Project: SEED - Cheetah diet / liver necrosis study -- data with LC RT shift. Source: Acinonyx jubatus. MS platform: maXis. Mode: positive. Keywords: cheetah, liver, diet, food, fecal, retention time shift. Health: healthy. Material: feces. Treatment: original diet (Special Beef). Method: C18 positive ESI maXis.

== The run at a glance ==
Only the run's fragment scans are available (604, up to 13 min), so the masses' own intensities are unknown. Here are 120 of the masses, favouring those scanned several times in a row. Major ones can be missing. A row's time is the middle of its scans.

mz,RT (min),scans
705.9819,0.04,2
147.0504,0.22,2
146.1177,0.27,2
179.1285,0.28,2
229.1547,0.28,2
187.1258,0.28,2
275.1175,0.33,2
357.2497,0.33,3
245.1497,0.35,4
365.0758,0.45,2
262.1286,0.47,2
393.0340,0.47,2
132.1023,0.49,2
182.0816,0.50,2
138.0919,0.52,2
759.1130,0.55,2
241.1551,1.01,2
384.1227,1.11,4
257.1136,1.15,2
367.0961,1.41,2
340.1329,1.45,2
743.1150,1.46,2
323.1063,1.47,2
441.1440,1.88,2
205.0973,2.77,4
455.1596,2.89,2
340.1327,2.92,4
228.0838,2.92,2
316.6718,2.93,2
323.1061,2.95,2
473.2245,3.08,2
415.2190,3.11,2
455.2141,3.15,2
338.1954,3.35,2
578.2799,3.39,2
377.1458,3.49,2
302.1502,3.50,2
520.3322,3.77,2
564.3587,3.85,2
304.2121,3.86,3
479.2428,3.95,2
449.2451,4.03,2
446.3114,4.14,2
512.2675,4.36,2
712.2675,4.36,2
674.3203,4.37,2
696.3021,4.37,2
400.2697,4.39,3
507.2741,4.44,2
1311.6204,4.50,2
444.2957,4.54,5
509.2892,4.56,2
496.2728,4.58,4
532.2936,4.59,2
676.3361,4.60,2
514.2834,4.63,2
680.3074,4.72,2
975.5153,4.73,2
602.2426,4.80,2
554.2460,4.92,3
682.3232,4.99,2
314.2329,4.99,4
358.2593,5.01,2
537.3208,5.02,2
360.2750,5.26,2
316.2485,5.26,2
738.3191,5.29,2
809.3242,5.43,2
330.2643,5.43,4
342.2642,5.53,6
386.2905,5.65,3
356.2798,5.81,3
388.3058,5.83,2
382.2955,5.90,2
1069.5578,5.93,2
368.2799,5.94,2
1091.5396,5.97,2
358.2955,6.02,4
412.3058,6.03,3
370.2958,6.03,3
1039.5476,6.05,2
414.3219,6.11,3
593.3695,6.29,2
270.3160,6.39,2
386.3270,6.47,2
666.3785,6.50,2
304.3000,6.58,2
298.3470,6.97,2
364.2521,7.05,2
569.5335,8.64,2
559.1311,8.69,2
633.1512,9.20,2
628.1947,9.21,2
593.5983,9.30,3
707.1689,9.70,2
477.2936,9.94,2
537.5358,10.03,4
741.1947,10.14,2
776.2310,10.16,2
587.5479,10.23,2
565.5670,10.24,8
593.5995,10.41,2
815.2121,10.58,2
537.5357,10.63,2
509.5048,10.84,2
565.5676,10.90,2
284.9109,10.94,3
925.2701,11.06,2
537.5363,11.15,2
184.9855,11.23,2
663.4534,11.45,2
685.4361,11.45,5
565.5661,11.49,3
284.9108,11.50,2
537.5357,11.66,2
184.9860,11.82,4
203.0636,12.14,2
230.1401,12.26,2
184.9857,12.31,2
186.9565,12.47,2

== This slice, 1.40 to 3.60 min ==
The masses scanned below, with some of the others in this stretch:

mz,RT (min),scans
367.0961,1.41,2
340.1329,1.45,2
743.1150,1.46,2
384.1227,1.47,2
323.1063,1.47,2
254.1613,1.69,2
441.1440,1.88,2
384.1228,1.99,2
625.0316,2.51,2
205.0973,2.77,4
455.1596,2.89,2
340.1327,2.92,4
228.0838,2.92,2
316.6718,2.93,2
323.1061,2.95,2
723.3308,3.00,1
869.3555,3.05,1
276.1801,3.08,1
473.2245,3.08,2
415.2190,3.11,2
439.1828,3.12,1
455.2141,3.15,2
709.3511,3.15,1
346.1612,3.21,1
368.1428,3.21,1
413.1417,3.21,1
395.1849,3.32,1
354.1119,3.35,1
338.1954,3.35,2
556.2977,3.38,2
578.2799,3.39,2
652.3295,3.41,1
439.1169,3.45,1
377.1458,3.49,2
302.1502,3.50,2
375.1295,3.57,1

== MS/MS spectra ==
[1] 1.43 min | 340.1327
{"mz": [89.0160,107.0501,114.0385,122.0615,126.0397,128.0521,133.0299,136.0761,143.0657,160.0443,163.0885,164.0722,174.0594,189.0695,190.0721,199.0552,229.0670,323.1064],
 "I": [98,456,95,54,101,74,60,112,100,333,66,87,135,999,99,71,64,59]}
Composition C15H22N3O4S+; not identified further. This ion alone may not settle the call.
Assigned peaks:
- 89.0160 = C2H5N2S+
- 107.0501 = C7H7O+
- 136.0761 = C8H10NO+
- 174.0594 = C7H12NO2S+ (loss of C8H10N2O2)
- 189.0695 = C7H13N2O2S+ (loss of C8H9NO2)
- 323.1064 = C15H19N2O4S+ (loss of NH3)

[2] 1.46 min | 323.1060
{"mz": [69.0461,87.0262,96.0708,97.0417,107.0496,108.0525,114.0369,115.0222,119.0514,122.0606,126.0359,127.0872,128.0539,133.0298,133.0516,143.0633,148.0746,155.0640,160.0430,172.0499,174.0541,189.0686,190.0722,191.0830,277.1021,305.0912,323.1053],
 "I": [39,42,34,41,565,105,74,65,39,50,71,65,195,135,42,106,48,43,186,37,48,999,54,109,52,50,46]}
Likely formula C15H18N2O4S ([M+H]+, ion C15H19N2O4S+).

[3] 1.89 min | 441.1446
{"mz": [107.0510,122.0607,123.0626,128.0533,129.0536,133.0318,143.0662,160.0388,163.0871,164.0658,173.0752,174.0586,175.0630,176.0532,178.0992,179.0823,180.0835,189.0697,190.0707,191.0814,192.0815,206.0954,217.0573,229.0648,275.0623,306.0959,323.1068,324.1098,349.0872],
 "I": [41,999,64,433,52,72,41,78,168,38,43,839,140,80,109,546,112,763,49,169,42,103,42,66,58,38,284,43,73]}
Likely formula C18H24N4O7S ([M+H]+, ion C18H25N4O7S+).
Assigned peaks:
- 122.0607 = C7H8NO+
- 128.0533 = C6H10NS+
- 133.0318 = C5H9O2S+
- 163.0871 = C9H11N2O+
- 173.0752 = C7H13N2OS+
- 174.0586 = C7H12NO2S+
- 176.0532 = C10H10NS+
- 178.0992 = C11H14O2+•
- 179.0823 = C9H11N2O2+
- 191.0814 = C10H11N2O2+
- 206.0954 = C7H16N3O2S+
- 217.0573 = C6H9N4O5+
- 275.0623 = C8H11N4O7+ (loss of C10H14S)
- 323.1068 = C15H19N2O4S+ (loss of C3H6N2O3)
- 349.0872 = C16H17N2O5S+ (loss of C2H8N2O2)

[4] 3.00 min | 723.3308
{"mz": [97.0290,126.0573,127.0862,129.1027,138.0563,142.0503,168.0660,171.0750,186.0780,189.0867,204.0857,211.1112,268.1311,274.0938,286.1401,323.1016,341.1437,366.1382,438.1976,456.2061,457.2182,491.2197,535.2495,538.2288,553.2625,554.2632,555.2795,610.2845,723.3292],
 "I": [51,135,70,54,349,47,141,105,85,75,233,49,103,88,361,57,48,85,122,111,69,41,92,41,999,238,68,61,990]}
By mass alone: 168.0660 C8H10NO3+, 129.1027 C6H13N2O+, 97.0290 C5H5O2+.

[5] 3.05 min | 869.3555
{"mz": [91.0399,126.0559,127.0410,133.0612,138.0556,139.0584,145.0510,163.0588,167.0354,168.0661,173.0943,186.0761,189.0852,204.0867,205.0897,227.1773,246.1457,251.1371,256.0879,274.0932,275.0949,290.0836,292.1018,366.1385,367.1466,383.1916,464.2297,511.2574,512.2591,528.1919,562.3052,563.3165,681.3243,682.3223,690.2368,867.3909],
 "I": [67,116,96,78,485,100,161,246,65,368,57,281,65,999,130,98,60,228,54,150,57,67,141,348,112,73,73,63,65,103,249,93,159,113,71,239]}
By mass alone: 168.0661 C8H10NO3+, 145.0510 C7H5N4+, 138.0556 C7H8NO2+.

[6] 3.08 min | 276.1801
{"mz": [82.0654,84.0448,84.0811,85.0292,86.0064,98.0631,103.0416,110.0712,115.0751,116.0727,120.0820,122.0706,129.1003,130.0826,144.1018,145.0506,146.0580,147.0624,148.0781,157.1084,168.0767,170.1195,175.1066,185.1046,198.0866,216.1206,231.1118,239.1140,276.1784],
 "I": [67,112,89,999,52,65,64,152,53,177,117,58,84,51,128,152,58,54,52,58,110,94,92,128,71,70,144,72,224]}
CAR 6:0;O, C13H25NO5, [M+H]+; acylcarnitine by its class-specific fragments. Only the carbons, unsaturation and extra oxygens of the chain are known.
Assigned peaks:
- 82.0654 = C5H8N+ (loss of C8H18O5)
- 84.0448 = C4H6NO+ (loss of C9H20O4)
- 84.0811 = C5H10N+ (loss of C8H16O5)
- 85.0292 = C4H5O2+ (loss of C9H21NO3)
- 115.0751 = C6H11O2+ (loss of C7H15NO3)
- 120.0820 = C8H10N+
- 144.1018 = C7H14NO2+ (loss of C6H12O3)
- 145.0506 = C6H9O4+ (loss of C7H17NO)
- 276.1784 = precursor

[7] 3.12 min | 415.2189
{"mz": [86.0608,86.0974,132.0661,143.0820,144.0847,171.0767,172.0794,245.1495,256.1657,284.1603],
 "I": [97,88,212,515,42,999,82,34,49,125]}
Likely formula C18H30N4O7 ([M+H]+, ion C18H31N4O7+). Class: Carboxylic acids and derivatives.
Chance of each structure for C18H30N4O7 [M+H]+:
- CC(C)CC(NC(=O)CNC(=O)C1CC(O)CN1)C(=O)N1CC(O)CC1C(=O)O (in silico): 7%
- CC(=O)NC(C)C(=O)NCC(=O)NC(CC(C)C)C(=O)N1CC(O)CC1C(=O)O (in silico): 3%
- not listed: 90%
Assigned peaks:
- 86.0608 = C4H8NO+
- 86.0974 = C5H12N+
- 132.0661 = C5H10NO3+
- 143.0820 = C6H11N2O2+
- 171.0767 = C7H11N2O3+
- 256.1657 = C12H22N3O3+ (loss of C6H9NO4)
- 284.1603 = C13H22N3O4+ (loss of C5H9NO3)

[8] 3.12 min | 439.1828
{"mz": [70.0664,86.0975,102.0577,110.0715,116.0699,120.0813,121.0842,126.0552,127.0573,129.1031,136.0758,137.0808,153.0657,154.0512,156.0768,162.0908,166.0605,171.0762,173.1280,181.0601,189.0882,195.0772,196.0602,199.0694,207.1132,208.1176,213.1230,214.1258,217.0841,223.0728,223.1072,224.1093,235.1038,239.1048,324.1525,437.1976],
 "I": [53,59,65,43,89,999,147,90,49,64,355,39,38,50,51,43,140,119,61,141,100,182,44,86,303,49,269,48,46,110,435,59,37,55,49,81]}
Likely formula C19H26N4O8 ([M+H]+, ion C19H27N4O8+). Class: Polypeptides.
Chance of each structure for C19H26N4O8 [M+H]+:
- NC(CCC(=O)O)C(=O)NC(CO)C(=O)NC(Cc1ccccc1)C(=O)NCC(=O)O (in silico): 22%
- not listed: 78%
Assigned peaks:
- 86.0975 = C5H12N+
- 110.0715 = C5H8N3+
- 120.0813 = C8H10N+
- 126.0552 = C6H8NO2+
- 129.1031 = C6H13N2O+
- 136.0758 = C8H10NO+
- 154.0512 = C7H8NO3+
- 156.0768 = C6H10N3O2+
- 162.0908 = C10H12NO+
- 171.0762 = C7H11N2O3+
- 173.1280 = C8H17N2O2+
- 189.0882 = C7H13N2O4+
- 195.0772 = C9H11N2O3+
- 196.0602 = C9H10NO4+
- 207.1132 = C11H15N2O2+
- 213.1230 = C10H17N2O3+
- 223.0728 = C10H11N2O4+

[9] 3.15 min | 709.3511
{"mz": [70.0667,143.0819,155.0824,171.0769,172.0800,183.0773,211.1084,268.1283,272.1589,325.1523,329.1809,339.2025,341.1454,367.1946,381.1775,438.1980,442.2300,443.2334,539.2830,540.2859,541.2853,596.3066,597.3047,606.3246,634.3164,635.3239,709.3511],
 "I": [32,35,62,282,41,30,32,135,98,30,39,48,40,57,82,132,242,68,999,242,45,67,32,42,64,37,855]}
Best ion formula, uncertain: C31H49N8O11+.
Assigned peaks:
- 155.0824 = C7H11N2O2+
- 171.0769 = C7H11N2O3+
- 268.1283 = C10H16N6O3+•
- 367.1946 = C12H27N6O7+
- 539.2830 = C24H39N6O8+ (loss of C7H10N2O3)
- 606.3246 = C28H44N7O8+ (loss of C3H5NO3)
- 709.3511 = precursor

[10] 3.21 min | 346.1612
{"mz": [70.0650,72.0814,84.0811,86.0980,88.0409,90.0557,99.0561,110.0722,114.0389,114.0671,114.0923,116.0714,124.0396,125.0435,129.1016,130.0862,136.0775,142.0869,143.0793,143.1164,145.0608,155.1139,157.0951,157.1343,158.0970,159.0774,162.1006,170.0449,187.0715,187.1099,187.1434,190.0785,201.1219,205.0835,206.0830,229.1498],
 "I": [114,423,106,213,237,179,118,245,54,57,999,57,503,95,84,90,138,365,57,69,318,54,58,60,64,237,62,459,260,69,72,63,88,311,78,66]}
Likely formula C14H23N3O7 ([M+H]+, ion C14H24N3O7+).
Chance of each structure for C14H23N3O7 [M+H]+:
- CC(=O)NC(C(=O)NC(CC(=O)O)C(=O)NC(C)C(=O)O)C(C)C (in silico): 22%
- CC(=O)NC(C(=O)NC(C)C(=O)NC(CC(=O)O)C(=O)O)C(C)C: 3%
- not listed: 75%
Assigned peaks:
- 70.0650 = C4H8N+
- 72.0814 = C4H10N+
- 84.0811 = C5H10N+
- 90.0557 = C3H8NO2+
- 99.0561 = C4H7N2O+
- 110.0722 = C5H8N3+
- 114.0671 = C4H8N3O+
- 114.0923 = C6H12NO+
- 116.0714 = C5H10NO2+
- 124.0396 = C6H6NO2+
- 129.1016 = C6H13N2O+
- 130.0862 = C6H12NO2+
- 142.0869 = C7H12NO2+
- 145.0608 = C5H9N2O3+
- 157.1343 = C8H17N2O+ (loss of C6H7NO6)
- 158.0970 = C11H12N+
- 159.0774 = C6H11N2O3+ (loss of C8H13NO4)
- 170.0449 = C7H8NO4+ (loss of C7H16N2O3)
- 187.0715 = C7H11N2O4+ (loss of C7H13NO3)

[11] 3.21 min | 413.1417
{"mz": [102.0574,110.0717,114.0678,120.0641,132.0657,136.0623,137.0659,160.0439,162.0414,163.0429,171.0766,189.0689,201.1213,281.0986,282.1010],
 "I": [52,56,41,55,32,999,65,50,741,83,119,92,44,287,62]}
Level 3: C15H20N6O8 | [M+H]+ | N6-Threonylcarbamoyladenosine or isomer | CC(O)C(NC(=O)Nc1ncnc2c1ncn2C1OC(CO)C(O)C1O)C(=O)O.
Assigned peaks:
- 136.0623 = C5H6N5+
- 162.0414 = C6H4N5O+
- 281.0986 = C9H17N2O8+ (loss of C6H4N4)

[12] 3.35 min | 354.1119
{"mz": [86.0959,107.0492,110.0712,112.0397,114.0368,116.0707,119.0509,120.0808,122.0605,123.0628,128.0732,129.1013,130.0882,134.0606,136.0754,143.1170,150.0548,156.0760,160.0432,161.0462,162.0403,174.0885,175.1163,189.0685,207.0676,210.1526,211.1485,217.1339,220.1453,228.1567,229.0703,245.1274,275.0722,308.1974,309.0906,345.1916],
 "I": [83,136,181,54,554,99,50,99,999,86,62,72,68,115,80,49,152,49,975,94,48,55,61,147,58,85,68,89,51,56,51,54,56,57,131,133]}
Best ion formula, uncertain: C15H20N3O5S+.
Assigned peaks:
- 86.0959 = C5H12N+
- 107.0492 = C7H7O+
- 110.0712 = C5H8N3+
- 112.0397 = C5H6NO2+
- 114.0368 = C5H8NS+
- 116.0707 = C5H10NO2+
- 120.0808 = C8H10N+
- 122.0605 = C7H8NO+
- 134.0606 = C8H8NO+
- 136.0754 = C8H10NO+
- 150.0548 = C8H8NO2+
- 160.0432 = C6H10NO2S+ (loss of C9H10N2O3)
- 162.0403 = C5H8NO5+ (loss of C10H12N2S)
- 174.0885 = C6H12N3O3+ (loss of C9H8O2S)
- 217.1339 = C13H17N2O+ (loss of C2H3NO4S)
- 220.1453 = C12H18N3O+ (loss of C3H2O4S)
- 309.0906 = C14H17N2O4S+ (loss of CH3NO)

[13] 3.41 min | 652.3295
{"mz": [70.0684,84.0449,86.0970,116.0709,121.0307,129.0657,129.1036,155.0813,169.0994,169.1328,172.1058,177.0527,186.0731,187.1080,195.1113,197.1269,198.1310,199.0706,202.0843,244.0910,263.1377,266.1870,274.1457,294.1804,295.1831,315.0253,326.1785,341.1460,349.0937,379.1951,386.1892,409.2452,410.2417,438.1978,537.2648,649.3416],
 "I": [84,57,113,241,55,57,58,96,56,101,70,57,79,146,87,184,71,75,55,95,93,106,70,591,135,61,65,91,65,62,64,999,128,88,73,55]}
Likely formula C29H45N7O10 ([M+H]+, ion C29H46N7O10+). Class: Polypeptides.
Assigned peaks:
- 84.0449 = C4H6NO+
- 86.0970 = C5H12N+
- 116.0709 = C5H10NO2+
- 129.0657 = C5H9N2O2+
- 129.1036 = C6H13N2O+
- 155.0813 = C7H11N2O2+
- 177.0527 = C6H5N6O+
- 187.1080 = C8H15N2O3+
- 197.1269 = C8H15N5O+•
- 202.0843 = C8H8N7+
- 266.1870 = C14H24N3O2+
- 294.1804 = C13H22N6O2+•
- 326.1785 = C9H24N7O6+
- 379.1951 = C13H27N6O7+
- 386.1892 = C12H28N5O9+
- 410.2417 = C19H32N5O5+

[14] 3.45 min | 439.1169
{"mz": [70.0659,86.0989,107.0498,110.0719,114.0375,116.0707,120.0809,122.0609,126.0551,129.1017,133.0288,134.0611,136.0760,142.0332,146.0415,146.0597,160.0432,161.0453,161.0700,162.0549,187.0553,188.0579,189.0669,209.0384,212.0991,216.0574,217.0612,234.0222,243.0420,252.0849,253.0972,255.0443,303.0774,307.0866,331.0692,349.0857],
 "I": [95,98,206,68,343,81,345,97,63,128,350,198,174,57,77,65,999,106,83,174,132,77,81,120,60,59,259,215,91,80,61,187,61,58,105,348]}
Best ion formula, uncertain: C19H23N2O8S+.
Assigned peaks:
- 70.0659 = C4H8N+
- 107.0498 = C7H7O+
- 114.0375 = C5H8NS+
- 116.0707 = C5H10NO2+
- 120.0809 = C8H10N+
- 122.0609 = C7H8NO+
- 126.0551 = C6H8NO2+
- 129.1017 = C6H13N2O+
- 133.0288 = C8H5O2+
- 134.0611 = C8H8NO+
- 136.0760 = C8H10NO+
- 142.0332 = C6H8NOS+
- 146.0597 = C9H8NO+
- 160.0432 = C6H10NO2S+
- 162.0549 = C9H8NO2+
- 189.0669 = C10H9N2O2+
- 217.0612 = C11H9N2O3+
- 234.0222 = C11H8NO3S+
- 252.0849 = C16H14NS+ (loss of C3H9NO8)
- 253.0972 = C15H13N2O2+ (loss of C4H10O6S)
- 303.0774 = C18H11N2O3+
- 331.0692 = C16H13NO7+•
- 349.0857 = C16H17N2O5S+ (loss of C3H6O3)

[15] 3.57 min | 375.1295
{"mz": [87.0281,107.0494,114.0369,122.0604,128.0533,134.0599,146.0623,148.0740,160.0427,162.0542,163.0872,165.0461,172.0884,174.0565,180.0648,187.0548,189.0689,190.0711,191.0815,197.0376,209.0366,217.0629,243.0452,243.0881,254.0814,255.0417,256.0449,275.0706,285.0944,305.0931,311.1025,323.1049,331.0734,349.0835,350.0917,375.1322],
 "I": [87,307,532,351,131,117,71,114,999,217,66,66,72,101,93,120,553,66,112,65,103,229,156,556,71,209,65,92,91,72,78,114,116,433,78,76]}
Precursor loses C5H8O4 to 243.0881. By mass alone: 134.0599 C8H8NO+, 122.0604 C7H8NO+, 107.0494 C7H7O+.

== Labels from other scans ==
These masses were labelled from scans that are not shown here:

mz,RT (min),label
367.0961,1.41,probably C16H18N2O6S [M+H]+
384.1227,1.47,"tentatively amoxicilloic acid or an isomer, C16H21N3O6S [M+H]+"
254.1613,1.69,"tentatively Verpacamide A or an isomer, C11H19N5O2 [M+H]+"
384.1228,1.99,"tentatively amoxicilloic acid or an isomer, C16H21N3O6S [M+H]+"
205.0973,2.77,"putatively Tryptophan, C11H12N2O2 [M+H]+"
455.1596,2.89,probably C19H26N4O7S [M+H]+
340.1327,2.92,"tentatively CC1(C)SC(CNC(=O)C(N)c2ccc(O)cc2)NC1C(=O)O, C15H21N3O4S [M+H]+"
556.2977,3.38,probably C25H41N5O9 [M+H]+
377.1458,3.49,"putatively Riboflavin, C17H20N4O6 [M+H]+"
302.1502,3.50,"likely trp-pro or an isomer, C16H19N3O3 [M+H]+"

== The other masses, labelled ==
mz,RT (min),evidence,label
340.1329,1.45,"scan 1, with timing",probably [M+NH4]+ of the molecule that gives 323.1063 (C15H18N2O4S)
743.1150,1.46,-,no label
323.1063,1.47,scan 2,probably C15H18N2O4S [M+H]+
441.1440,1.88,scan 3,probably C18H24N4O7S [M+H]+
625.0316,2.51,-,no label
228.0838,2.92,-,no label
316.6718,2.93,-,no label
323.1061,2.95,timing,probably [M+H-NH3]+ of the molecule that gives 340.1327 (tentatively CC1(C)SC(CNC(=O)C(N)c2ccc(O)cc2)NC1C(=O)O)
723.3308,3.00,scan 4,no label
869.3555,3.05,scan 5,no label
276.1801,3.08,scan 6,"CAR 6:0;O, C13H25NO5 [M+H]+"
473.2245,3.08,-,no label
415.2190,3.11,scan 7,probably C18H30N4O7 [M+H]+
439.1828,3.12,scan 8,probably C19H26N4O8 [M+H]+
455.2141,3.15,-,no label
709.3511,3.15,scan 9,tentatively C31H49N8O11+
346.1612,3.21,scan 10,probably C14H23N3O7 [M+H]+
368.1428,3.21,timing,probably [M+Na]+ of the molecule that gives 346.1612 (C14H23N3O7)
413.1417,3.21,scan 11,"tentatively N6-Threonylcarbamoyladenosine or an isomer, C15H20N6O8 [M+H]+"
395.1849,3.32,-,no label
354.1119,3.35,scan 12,tentatively C15H20N3O5S+
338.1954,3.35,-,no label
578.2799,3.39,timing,probably [M+Na]+ of the molecule that gives 556.2977 (C25H41N5O9)
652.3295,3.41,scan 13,probably C29H45N7O10 [M+H]+
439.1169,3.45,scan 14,tentatively C19H23N2O8S+
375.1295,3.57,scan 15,no label

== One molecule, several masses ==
- At 1.47 min, 2 masses probably come from one molecule, C15H18N2O4S: 323.1063 [M+H]+ and 340.1329 [M+NH4]+.
- At 2.92 min, 2 masses probably come from one molecule, tentatively CC1(C)SC(CNC(=O)C(N)c2ccc(O)cc2)NC1C(=O)O (C15H21N3O4S): 340.1327 [M+H]+ and 323.1061 [M+H-NH3]+.
- At 3.21 min, 2 masses probably come from one molecule, C14H23N3O7: 346.1612 [M+H]+ and 368.1428 [M+Na]+.
- At 3.38 min, 2 masses probably come from one molecule, C25H41N5O9: 556.2977 [M+H]+ and 578.2799 [M+Na]+.